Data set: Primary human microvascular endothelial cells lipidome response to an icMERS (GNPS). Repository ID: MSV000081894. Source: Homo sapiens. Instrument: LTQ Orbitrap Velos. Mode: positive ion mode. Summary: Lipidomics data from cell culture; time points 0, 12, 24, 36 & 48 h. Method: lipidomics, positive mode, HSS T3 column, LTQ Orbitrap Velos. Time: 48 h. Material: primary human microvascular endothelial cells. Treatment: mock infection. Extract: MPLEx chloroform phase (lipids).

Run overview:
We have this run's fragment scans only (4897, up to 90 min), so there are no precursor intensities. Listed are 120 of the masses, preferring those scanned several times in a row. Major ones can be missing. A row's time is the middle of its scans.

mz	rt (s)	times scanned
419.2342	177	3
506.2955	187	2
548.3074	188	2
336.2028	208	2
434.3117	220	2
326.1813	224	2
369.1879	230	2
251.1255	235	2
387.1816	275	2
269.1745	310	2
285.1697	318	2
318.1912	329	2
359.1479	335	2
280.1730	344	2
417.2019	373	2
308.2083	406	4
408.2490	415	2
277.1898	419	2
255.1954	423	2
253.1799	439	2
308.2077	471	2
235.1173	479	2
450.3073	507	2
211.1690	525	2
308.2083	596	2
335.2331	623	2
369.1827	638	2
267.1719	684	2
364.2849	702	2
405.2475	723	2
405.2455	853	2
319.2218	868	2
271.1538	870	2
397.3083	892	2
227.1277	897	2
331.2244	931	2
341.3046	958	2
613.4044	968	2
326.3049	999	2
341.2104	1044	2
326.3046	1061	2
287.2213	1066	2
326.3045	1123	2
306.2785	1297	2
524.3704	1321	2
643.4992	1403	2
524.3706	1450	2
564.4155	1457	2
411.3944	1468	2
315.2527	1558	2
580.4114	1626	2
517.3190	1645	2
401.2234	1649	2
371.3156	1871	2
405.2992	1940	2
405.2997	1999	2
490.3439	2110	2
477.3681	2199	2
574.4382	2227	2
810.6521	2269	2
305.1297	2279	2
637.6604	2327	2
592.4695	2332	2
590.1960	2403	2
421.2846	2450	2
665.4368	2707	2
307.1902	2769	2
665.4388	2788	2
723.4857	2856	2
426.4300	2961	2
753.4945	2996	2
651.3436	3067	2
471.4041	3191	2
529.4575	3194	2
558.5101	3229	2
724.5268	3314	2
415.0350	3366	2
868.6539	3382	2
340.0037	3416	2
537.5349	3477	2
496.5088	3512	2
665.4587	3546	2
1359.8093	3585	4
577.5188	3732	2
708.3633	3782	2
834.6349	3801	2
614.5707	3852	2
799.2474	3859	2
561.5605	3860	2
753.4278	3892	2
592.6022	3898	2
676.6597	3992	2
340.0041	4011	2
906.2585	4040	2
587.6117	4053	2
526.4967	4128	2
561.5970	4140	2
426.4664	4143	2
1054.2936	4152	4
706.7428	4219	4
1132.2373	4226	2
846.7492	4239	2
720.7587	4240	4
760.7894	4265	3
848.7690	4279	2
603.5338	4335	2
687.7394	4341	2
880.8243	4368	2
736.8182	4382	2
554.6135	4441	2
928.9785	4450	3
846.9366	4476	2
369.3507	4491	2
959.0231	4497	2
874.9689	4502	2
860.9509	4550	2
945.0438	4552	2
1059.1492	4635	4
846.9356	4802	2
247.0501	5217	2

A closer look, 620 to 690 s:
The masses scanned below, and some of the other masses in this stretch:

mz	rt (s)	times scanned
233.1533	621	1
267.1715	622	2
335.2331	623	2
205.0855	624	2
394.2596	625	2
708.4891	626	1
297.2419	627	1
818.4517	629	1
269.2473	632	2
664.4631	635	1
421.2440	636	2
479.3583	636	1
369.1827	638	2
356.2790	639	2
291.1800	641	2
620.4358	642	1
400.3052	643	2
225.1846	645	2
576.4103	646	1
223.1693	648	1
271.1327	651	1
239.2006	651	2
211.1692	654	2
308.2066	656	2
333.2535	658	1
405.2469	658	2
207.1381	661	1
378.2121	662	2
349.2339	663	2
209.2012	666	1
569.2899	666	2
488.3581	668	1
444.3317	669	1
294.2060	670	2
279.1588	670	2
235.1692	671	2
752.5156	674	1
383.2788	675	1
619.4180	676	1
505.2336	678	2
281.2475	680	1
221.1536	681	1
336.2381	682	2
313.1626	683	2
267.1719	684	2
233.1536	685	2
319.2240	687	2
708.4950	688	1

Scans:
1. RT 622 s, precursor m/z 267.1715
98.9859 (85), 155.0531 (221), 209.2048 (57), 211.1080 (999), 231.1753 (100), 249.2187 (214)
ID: The ion is C12H28O4P+.

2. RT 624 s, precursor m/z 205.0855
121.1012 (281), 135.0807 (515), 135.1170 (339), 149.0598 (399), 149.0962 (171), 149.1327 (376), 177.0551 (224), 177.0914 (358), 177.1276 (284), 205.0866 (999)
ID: Best ion formula, uncertain: C12H13O3+.
Candidates for C12H14O4 [M+H-H2O]+, with the chance of each: 4-(4-ethoxyphenyl)-4-oxobutanoic acid, CCOc1ccc(C(=O)CCC(=O)O)cc1 (0.17); none of these (0.83)
Fragment ions: 121.1012 = C9H13+ (C3O3 lost); 135.0807 = C9H11O+ (C3H2O2 lost); 149.0598 = C9H9O2+ (C3H4O lost); 149.0962 = C10H13O+ (C2O2 lost); 177.0551 = C10H9O3+ (C2H4 lost); 177.0914 = C11H13O2+ (CO lost); 205.0866 = C12H13O3+ (precursor)

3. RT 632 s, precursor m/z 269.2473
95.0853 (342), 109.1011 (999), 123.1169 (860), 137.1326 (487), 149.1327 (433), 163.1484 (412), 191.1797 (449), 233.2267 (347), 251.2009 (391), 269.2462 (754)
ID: C17H33O2+; most likely C17H32O2 as [M+H]+. No structure assigned.
Fragment ions: 95.0853 = C7H11+; 109.1011 = C8H13+; 123.1169 = C9H15+; 137.1326 = C10H17+; 191.1797 = C14H23+; 233.2267 = C17H29+ (2 H2O lost); 269.2462 = C17H33O2+ (precursor)

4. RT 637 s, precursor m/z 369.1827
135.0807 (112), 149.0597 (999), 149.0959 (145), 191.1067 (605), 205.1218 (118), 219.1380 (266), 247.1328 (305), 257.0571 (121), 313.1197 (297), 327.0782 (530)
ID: Neutral losses: C4H8 to 313.1197. Low-mass fragments fit 135.0807 C9H11O+. No confident formula. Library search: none.

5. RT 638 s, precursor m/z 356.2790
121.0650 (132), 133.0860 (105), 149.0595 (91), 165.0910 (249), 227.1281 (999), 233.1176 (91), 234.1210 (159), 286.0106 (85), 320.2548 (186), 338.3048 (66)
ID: C20H38NO4+; most likely C20H34O4 as [M+NH4]+. No structure assigned. This scan alone may not settle the call.
Candidates for C20H34O4 [M+NH4]+, with the chance of each: CC(C)(C)CC(C)(C)c1ccc(OCCOCCOCCO)cc1 (0.33); 2-[2-(2-octoxyethoxy)ethoxy]ethoxybenzene, CCCCCCCCOCCOCCOCCOc1ccccc1 (0.03); none of these (0.64)
Fragment ions: 121.0650 = C8H9O+; 149.0595 = C9H9O2+; 165.0910 = C10H13O2+; 227.1281 = C12H19O4+

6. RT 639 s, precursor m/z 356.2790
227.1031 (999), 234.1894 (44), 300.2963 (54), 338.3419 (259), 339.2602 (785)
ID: The ion is C20H38NO4+. This scan alone may not settle the call. Some main peaks are unassigned, so the spectrum may be mixed.

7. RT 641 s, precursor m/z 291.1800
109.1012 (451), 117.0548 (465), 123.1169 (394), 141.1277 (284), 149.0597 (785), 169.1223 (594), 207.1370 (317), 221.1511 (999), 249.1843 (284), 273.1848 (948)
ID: Low-mass fragments fit 141.1277 C9H17O+, 123.1169 C9H15+, 117.0548 C5H9O3+, 109.1012 C8H13+. No confident formula. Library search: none.

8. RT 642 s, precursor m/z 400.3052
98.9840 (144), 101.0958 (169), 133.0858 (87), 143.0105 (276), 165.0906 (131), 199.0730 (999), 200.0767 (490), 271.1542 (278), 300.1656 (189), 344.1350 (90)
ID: The ion is C22H42NO5+. This scan alone may not settle the call. Some main peaks are unassigned, so the spectrum may be mixed.

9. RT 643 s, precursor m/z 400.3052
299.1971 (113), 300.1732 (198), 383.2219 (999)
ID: The ion is C22H42NO5+. This scan alone may not settle the call. Some main peaks are unassigned, so the spectrum may be mixed.

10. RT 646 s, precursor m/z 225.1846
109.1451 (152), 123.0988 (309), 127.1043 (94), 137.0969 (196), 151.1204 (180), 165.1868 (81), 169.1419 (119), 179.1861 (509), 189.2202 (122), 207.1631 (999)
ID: The ion is C14H25O2+. This scan alone may not settle the call. Some main peaks are unassigned, so the spectrum may be mixed.

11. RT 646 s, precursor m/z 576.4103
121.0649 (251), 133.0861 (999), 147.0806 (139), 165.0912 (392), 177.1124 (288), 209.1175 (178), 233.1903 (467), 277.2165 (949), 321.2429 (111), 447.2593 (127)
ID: [M+NH4]+ of C30H54O9; best candidate, uncertain: Anapoe-X-114, CC(C)(C)CC(C)(C)c1ccc(OCCOCCOCCOCCOCCOCCOCCOCCO)cc1.
Candidates for C30H54O9 [M+NH4]+, with the chance of each: Anapoe-X-114, CC(C)(C)CC(C)(C)c1ccc(OCCOCCOCCOCCOCCOCCOCCOCCO)cc1 (0.61); none of these (0.39)
Fragment ions: 121.0649 = C8H9O+; 133.0861 = C6H13O3+; 147.0806 = C10H11O+; 165.0912 = C10H13O2+; 177.1124 = C8H17O4+; 209.1175 = C12H17O3+; 233.1903 = C16H25O+; 277.2165 = C18H29O2+; 447.2593 = C22H39O9+

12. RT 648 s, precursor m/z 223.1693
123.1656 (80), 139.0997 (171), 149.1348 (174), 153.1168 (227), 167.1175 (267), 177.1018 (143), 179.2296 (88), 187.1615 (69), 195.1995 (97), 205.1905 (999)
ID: The ion is C14H23O2+. This scan alone may not settle the call. Some main peaks are unassigned, so the spectrum may be mixed.

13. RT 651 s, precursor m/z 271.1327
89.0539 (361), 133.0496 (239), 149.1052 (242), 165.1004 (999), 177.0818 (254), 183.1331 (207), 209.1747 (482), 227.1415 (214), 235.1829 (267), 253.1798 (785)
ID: The ion is C17H19O3+. This scan alone may not settle the call. Some main peaks are unassigned, so the spectrum may be mixed.

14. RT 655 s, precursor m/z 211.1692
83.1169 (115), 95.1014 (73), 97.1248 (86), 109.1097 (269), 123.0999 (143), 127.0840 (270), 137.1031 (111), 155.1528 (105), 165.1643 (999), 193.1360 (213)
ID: Best ion formula, uncertain: C13H23O2+. Some main peaks are unassigned, so the spectrum may be mixed.

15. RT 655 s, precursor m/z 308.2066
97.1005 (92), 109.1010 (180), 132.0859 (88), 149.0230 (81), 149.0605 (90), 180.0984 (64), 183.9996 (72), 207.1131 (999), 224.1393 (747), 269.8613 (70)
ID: Low-mass fragments fit 97.1005 C7H13+. No confident formula. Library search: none.

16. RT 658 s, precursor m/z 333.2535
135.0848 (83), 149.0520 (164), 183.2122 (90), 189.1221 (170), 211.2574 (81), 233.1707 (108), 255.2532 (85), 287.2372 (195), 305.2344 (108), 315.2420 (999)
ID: C20H33N2O2+; most likely C20H32N2O2 as [M+H]+. No structure assigned.
Fragment ions: 305.2344 = C19H31NO2+•; 315.2420 = C20H31N2O+ (H2O lost)

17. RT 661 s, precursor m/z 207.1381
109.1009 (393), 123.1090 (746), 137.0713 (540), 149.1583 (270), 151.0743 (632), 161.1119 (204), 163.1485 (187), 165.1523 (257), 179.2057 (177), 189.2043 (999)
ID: Best ion formula, uncertain: C13H19O2+. This scan alone may not settle the call. Some main peaks are unassigned, so the spectrum may be mixed.

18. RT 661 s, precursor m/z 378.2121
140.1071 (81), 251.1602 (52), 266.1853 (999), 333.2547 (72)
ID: Low-mass fragments fit 140.1071 C8H14NO+. No confident formula. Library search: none.

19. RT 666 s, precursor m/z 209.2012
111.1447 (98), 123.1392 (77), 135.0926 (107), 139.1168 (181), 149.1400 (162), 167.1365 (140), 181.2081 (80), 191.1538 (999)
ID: Best ion formula, uncertain: C13H25N2+. This scan alone may not settle the call. Some main peaks are unassigned, so the spectrum may be mixed.

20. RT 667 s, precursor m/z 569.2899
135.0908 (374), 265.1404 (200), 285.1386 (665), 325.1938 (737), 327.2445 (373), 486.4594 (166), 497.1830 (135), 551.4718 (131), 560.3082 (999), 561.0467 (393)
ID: Best ion formula, uncertain: C36H41O6+. This scan alone may not settle the call. Some main peaks are unassigned, so the spectrum may be mixed.

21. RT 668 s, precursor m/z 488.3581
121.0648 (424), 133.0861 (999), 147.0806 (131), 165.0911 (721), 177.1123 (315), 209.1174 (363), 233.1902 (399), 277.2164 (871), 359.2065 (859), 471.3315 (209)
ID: Likely CC(C)(C)CC(C)(C)c1ccc(OCCOCCOCCOCCOCCOCCO)cc1 (C26H46O7, [M+NH4]+).
Candidates for C26H46O7 [M+NH4]+, with the chance of each: CC(C)(C)CC(C)(C)c1ccc(OCCOCCOCCOCCOCCOCCO)cc1 (0.73); none of these (0.27)
Fragment ions: 121.0648 = C8H9O+; 147.0806 = C10H11O+; 165.0911 = C10H13O2+; 209.1174 = C12H17O3+; 233.1902 = C16H25O+ (*CCOc1ccc(C(C)(C)CC(C)(C)C)cc1); 359.2065 = C18H31O7+ (*c1ccc(OCCOCCOCCOCCOCCOCCO)cc1); 471.3315 = C26H47O7+ (NH3 lost)

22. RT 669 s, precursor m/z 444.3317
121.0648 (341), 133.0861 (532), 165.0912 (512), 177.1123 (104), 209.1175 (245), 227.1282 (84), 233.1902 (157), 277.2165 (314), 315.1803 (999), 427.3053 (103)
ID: Likely CC(C)(C)CC(C)(C)c1ccc(OCCOCCOCCOCCOCCO)cc1 (C24H42O6, [M+NH4]+). Likely class: Benzene and substituted derivatives.
Candidates for C24H42O6 [M+NH4]+, with the chance of each: CC(C)(C)CC(C)(C)c1ccc(OCCOCCOCCOCCOCCO)cc1 (0.71); CCCCCC(C)(C)c1ccc(OCCOCCOCCOCCOCCO)cc1 (0.04); none of these (0.25)
Fragment ions: 121.0648 = C8H9O+; 165.0912 = C10H13O2+; 209.1175 = C12H17O3+; 227.1282 = C12H19O4+; 233.1902 = C16H25O+ (*CCOc1ccc(C(C)(C)CC(C)(C)C)cc1); 315.1803 = C16H27O6+ (*c1ccc(OCCOCCOCCOCCOCCO)cc1); 427.3053 = C24H43O6+ (NH3 lost)

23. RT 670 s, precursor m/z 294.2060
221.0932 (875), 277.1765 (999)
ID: Best ion formula, uncertain: C17H28NO3+.

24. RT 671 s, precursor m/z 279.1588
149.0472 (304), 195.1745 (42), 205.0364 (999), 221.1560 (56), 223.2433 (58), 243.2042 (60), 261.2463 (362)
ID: The ion is C16H23O4+. This scan alone may not settle the call. Some main peaks are unassigned, so the spectrum may be mixed.

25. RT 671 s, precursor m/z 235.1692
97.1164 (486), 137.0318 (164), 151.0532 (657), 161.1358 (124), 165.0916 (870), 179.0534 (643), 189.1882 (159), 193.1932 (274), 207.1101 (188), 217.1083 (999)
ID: The ion is C15H23O2+. This scan alone may not settle the call. Some main peaks are unassigned, so the spectrum may be mixed.

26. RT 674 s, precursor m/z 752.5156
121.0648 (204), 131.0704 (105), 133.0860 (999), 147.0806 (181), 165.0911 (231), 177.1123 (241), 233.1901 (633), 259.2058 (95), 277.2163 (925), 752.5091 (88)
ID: Tentatively CC(C)(C)CC(C)(C)c1ccc(OCCOCCOCCOCCOCCOCCOCCOCCOCCOCCOCCOCCO)cc1 or a related isomer (C38H70O13, [M+NH4]+).
Candidates for C38H70O13 [M+NH4]+, with the chance of each: CC(C)(C)CC(C)(C)c1ccc(OCCOCCOCCOCCOCCOCCOCCOCCOCCOCCOCCOCCO)cc1 (0.25); CCCCCCCCc1ccc(OCCOCCOCCOCCOCCOCCOCCOCCOCCOCCOCCOCCO)cc1 (0.17); none of these (0.58)
Fragment ions: 121.0648 = C8H9O+; 131.0704 = C6H11O3+; 133.0860 = C6H13O3+; 147.0806 = C10H11O+; 165.0911 = C10H13O2+; 177.1123 = C8H17O4+; 233.1901 = C16H25O+; 259.2058 = C18H27O+; 277.2163 = C18H29O2+; 752.5091 = C38H74NO13+ (precursor)

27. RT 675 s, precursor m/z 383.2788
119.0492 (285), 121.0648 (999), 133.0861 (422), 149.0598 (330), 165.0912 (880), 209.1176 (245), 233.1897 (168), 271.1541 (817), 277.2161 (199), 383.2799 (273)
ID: Likely Triton X-45(n=4), CC(C)(C)CC(C)(C)c1ccc(OCCOCCOCCOCCO)cc1 (C22H38O5, [M+H]+).
Candidates for C22H38O5 [M+H]+, with the chance of each: Triton X-45(n=4), CC(C)(C)CC(C)(C)c1ccc(OCCOCCOCCOCCO)cc1 (0.75); none of these (0.25)
Fragment ions: 119.0492 = C8H7O+; 121.0648 = C8H9O+; 149.0598 = C9H9O2+; 165.0912 = C10H13O2+; 209.1176 = C12H17O3+; 233.1897 = C16H25O+ (*CCOc1ccc(C(C)(C)CC(C)(C)C)cc1); 271.1541 = C14H23O5+ (*c1ccc(OCCOCCOCCOCCO)cc1); 277.2161 = C18H29O2+ (*CCOCCOc1ccc(C(C)(C)CC(C)(C)C)cc1); 383.2799 = C22H39O5+ (precursor)

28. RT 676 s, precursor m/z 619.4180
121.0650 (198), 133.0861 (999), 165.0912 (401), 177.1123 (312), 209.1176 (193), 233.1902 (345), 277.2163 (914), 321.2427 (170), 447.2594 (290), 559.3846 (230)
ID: Low-mass fragments fit 133.0861 C6H13O3+, 121.0650 C8H9O+. Often a marker: 133.0861 (polyethylene glycol unit); isomers are possible. No confident formula. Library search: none.

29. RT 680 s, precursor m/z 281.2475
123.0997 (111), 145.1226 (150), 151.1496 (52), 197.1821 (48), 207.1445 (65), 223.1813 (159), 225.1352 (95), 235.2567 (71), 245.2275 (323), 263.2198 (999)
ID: Best ion formula, uncertain: C18H33O2+. Some main peaks are unassigned, so the spectrum may be mixed.

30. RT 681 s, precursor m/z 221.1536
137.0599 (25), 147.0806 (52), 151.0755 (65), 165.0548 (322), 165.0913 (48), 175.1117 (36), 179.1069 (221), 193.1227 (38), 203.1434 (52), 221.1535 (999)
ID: C14H21O2+; most likely C14H20O2 as [M+H]+. No structure assigned.
Fragment ions: 137.0599 = C8H9O2+ (C6H12 lost); 147.0806 = C10H11O+ (C4H10O lost); 151.0755 = C9H11O2+ (C5H10 lost); 165.0913 = C10H13O2+ (C4H8 lost); 175.1117 = C12H15O+ (C2H6O lost); 179.1069 = C11H15O2+ (C3H6 lost); 193.1227 = C12H17O2+ (C2H4 lost); 203.1434 = C14H19O+ (H2O lost); 221.1535 = C14H21O2+ (precursor)

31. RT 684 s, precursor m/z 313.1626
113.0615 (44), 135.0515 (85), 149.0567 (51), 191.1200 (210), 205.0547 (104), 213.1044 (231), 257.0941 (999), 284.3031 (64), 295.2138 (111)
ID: Best ion formula, uncertain: C14H26NaO6+. This scan alone may not settle the call. Some main peaks are unassigned, so the spectrum may be mixed.

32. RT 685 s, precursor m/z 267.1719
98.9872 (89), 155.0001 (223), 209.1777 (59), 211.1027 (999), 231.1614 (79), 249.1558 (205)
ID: Best ion formula, uncertain: C12H28O4P+. Some main peaks are unassigned, so the spectrum may be mixed.

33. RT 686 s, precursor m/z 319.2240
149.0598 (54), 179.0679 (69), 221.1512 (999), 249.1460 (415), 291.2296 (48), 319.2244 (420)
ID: Best ion formula, uncertain: C18H32NaO3+. This scan alone may not settle the call.
Fragment ions: 179.0679 = C8H12NaO3+; 221.1512 = C12H22NaO2+ (C6H10O lost); 249.1460 = C13H22NaO3+ (C5H10 lost); 291.2296 = C17H32NaO2+ (CO lost); 319.2244 = C18H32NaO3+ (precursor)

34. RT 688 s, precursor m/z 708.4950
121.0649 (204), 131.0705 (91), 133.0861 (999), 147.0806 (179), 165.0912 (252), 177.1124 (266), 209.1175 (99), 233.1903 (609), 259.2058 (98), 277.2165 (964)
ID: Candidate ion formulas, none certain: C40H71NO7P+ 0.59. The first would be C40H70NO7P as [M+H]+. If C40H71NO7P+: fragment formulas: 277.2165 C18H29O2+, 259.2058 C18H27O+, 233.1903 C16H25O+, 209.1175 C12H17O3+, 165.0912 C10H13O2+, 147.0806 C10H11O+, 131.0705 C6H11O3+, 121.0649 C8H9O+. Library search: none.

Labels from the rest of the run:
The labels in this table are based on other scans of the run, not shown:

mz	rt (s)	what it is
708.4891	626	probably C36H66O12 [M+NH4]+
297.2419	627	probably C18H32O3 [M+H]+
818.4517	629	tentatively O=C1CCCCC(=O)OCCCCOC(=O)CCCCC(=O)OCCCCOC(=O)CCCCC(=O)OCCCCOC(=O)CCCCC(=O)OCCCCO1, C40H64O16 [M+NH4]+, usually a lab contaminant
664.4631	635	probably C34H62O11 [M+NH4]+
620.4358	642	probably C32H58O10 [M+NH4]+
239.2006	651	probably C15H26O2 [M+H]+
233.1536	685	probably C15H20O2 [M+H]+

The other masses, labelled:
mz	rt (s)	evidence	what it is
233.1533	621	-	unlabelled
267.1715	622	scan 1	probably C12H28O4P+
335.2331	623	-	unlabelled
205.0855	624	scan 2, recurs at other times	tentatively C12H13O3+ (perhaps background, or a peak's tail)
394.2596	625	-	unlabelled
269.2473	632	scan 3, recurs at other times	probably C17H32O2 [M+H]+ (perhaps background, or a peak's tail)
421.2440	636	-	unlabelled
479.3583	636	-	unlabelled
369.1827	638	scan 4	unlabelled
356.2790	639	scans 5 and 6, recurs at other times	probably C20H34O4 [M+NH4]+ (perhaps background, or a peak's tail)
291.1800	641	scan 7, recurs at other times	unlabelled (perhaps background, or a peak's tail)
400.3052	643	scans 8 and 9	probably C22H42NO5+ (the spectrum may be mixed)
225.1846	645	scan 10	probably C14H25O2+ (the spectrum may be mixed)
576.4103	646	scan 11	tentatively Anapoe-X-114, C30H54O9 [M+NH4]+, usually a lab contaminant
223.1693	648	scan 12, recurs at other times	probably C14H23O2+ (the spectrum may be mixed) (perhaps background, or a peak's tail)
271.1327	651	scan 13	probably C17H19O3+ (the spectrum may be mixed)
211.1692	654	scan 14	tentatively C13H23O2+ (the spectrum may be mixed)
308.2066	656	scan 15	unlabelled
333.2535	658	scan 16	probably C20H32N2O2 [M+H]+
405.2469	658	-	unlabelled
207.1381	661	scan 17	tentatively C13H19O2+ (the spectrum may be mixed)
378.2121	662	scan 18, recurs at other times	unlabelled (perhaps background, or a peak's tail)
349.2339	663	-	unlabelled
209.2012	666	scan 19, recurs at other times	tentatively C13H25N2+ (the spectrum may be mixed) (perhaps background, or a peak's tail)
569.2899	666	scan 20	tentatively C36H41O6+ (the spectrum may be mixed)
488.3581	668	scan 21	likely CC(C)(C)CC(C)(C)c1ccc(OCCOCCOCCOCCOCCOCCO)cc1, C26H46O7 [M+NH4]+, usually a lab contaminant
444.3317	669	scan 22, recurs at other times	likely CC(C)(C)CC(C)(C)c1ccc(OCCOCCOCCOCCOCCO)cc1, C24H42O6 [M+NH4]+, usually a lab contaminant (perhaps background, or a peak's tail)
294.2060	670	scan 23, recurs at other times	tentatively C17H28NO3+ (perhaps background, or a peak's tail)
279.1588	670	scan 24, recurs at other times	probably C16H23O4+ (the spectrum may be mixed) (perhaps background, or a peak's tail)
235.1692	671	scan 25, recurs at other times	probably C15H23O2+ (the spectrum may be mixed) (perhaps background, or a peak's tail)
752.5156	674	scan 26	tentatively CC(C)(C)CC(C)(C)c1ccc(OCCOCCOCCOCCOCCOCCOCCOCCOCCOCCOCCOCCO)cc1 or an isomer, C38H70O13 [M+NH4]+, usually a lab contaminant
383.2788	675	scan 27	likely Triton X-45(n=4), C22H38O5 [M+H]+, usually a lab contaminant
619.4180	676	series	probably an ethoxylated polymer, in a series with steps of C2H4O
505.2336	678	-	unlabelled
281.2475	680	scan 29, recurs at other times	tentatively C18H33O2+ (the spectrum may be mixed) (perhaps background, or a peak's tail)
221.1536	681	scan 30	probably C14H20O2 [M+H]+
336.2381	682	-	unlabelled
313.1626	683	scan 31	tentatively C14H26NaO6+ (the spectrum may be mixed)
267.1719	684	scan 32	tentatively C12H28O4P+ (the spectrum may be mixed)
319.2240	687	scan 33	tentatively C18H32NaO3+
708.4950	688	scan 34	unlabelled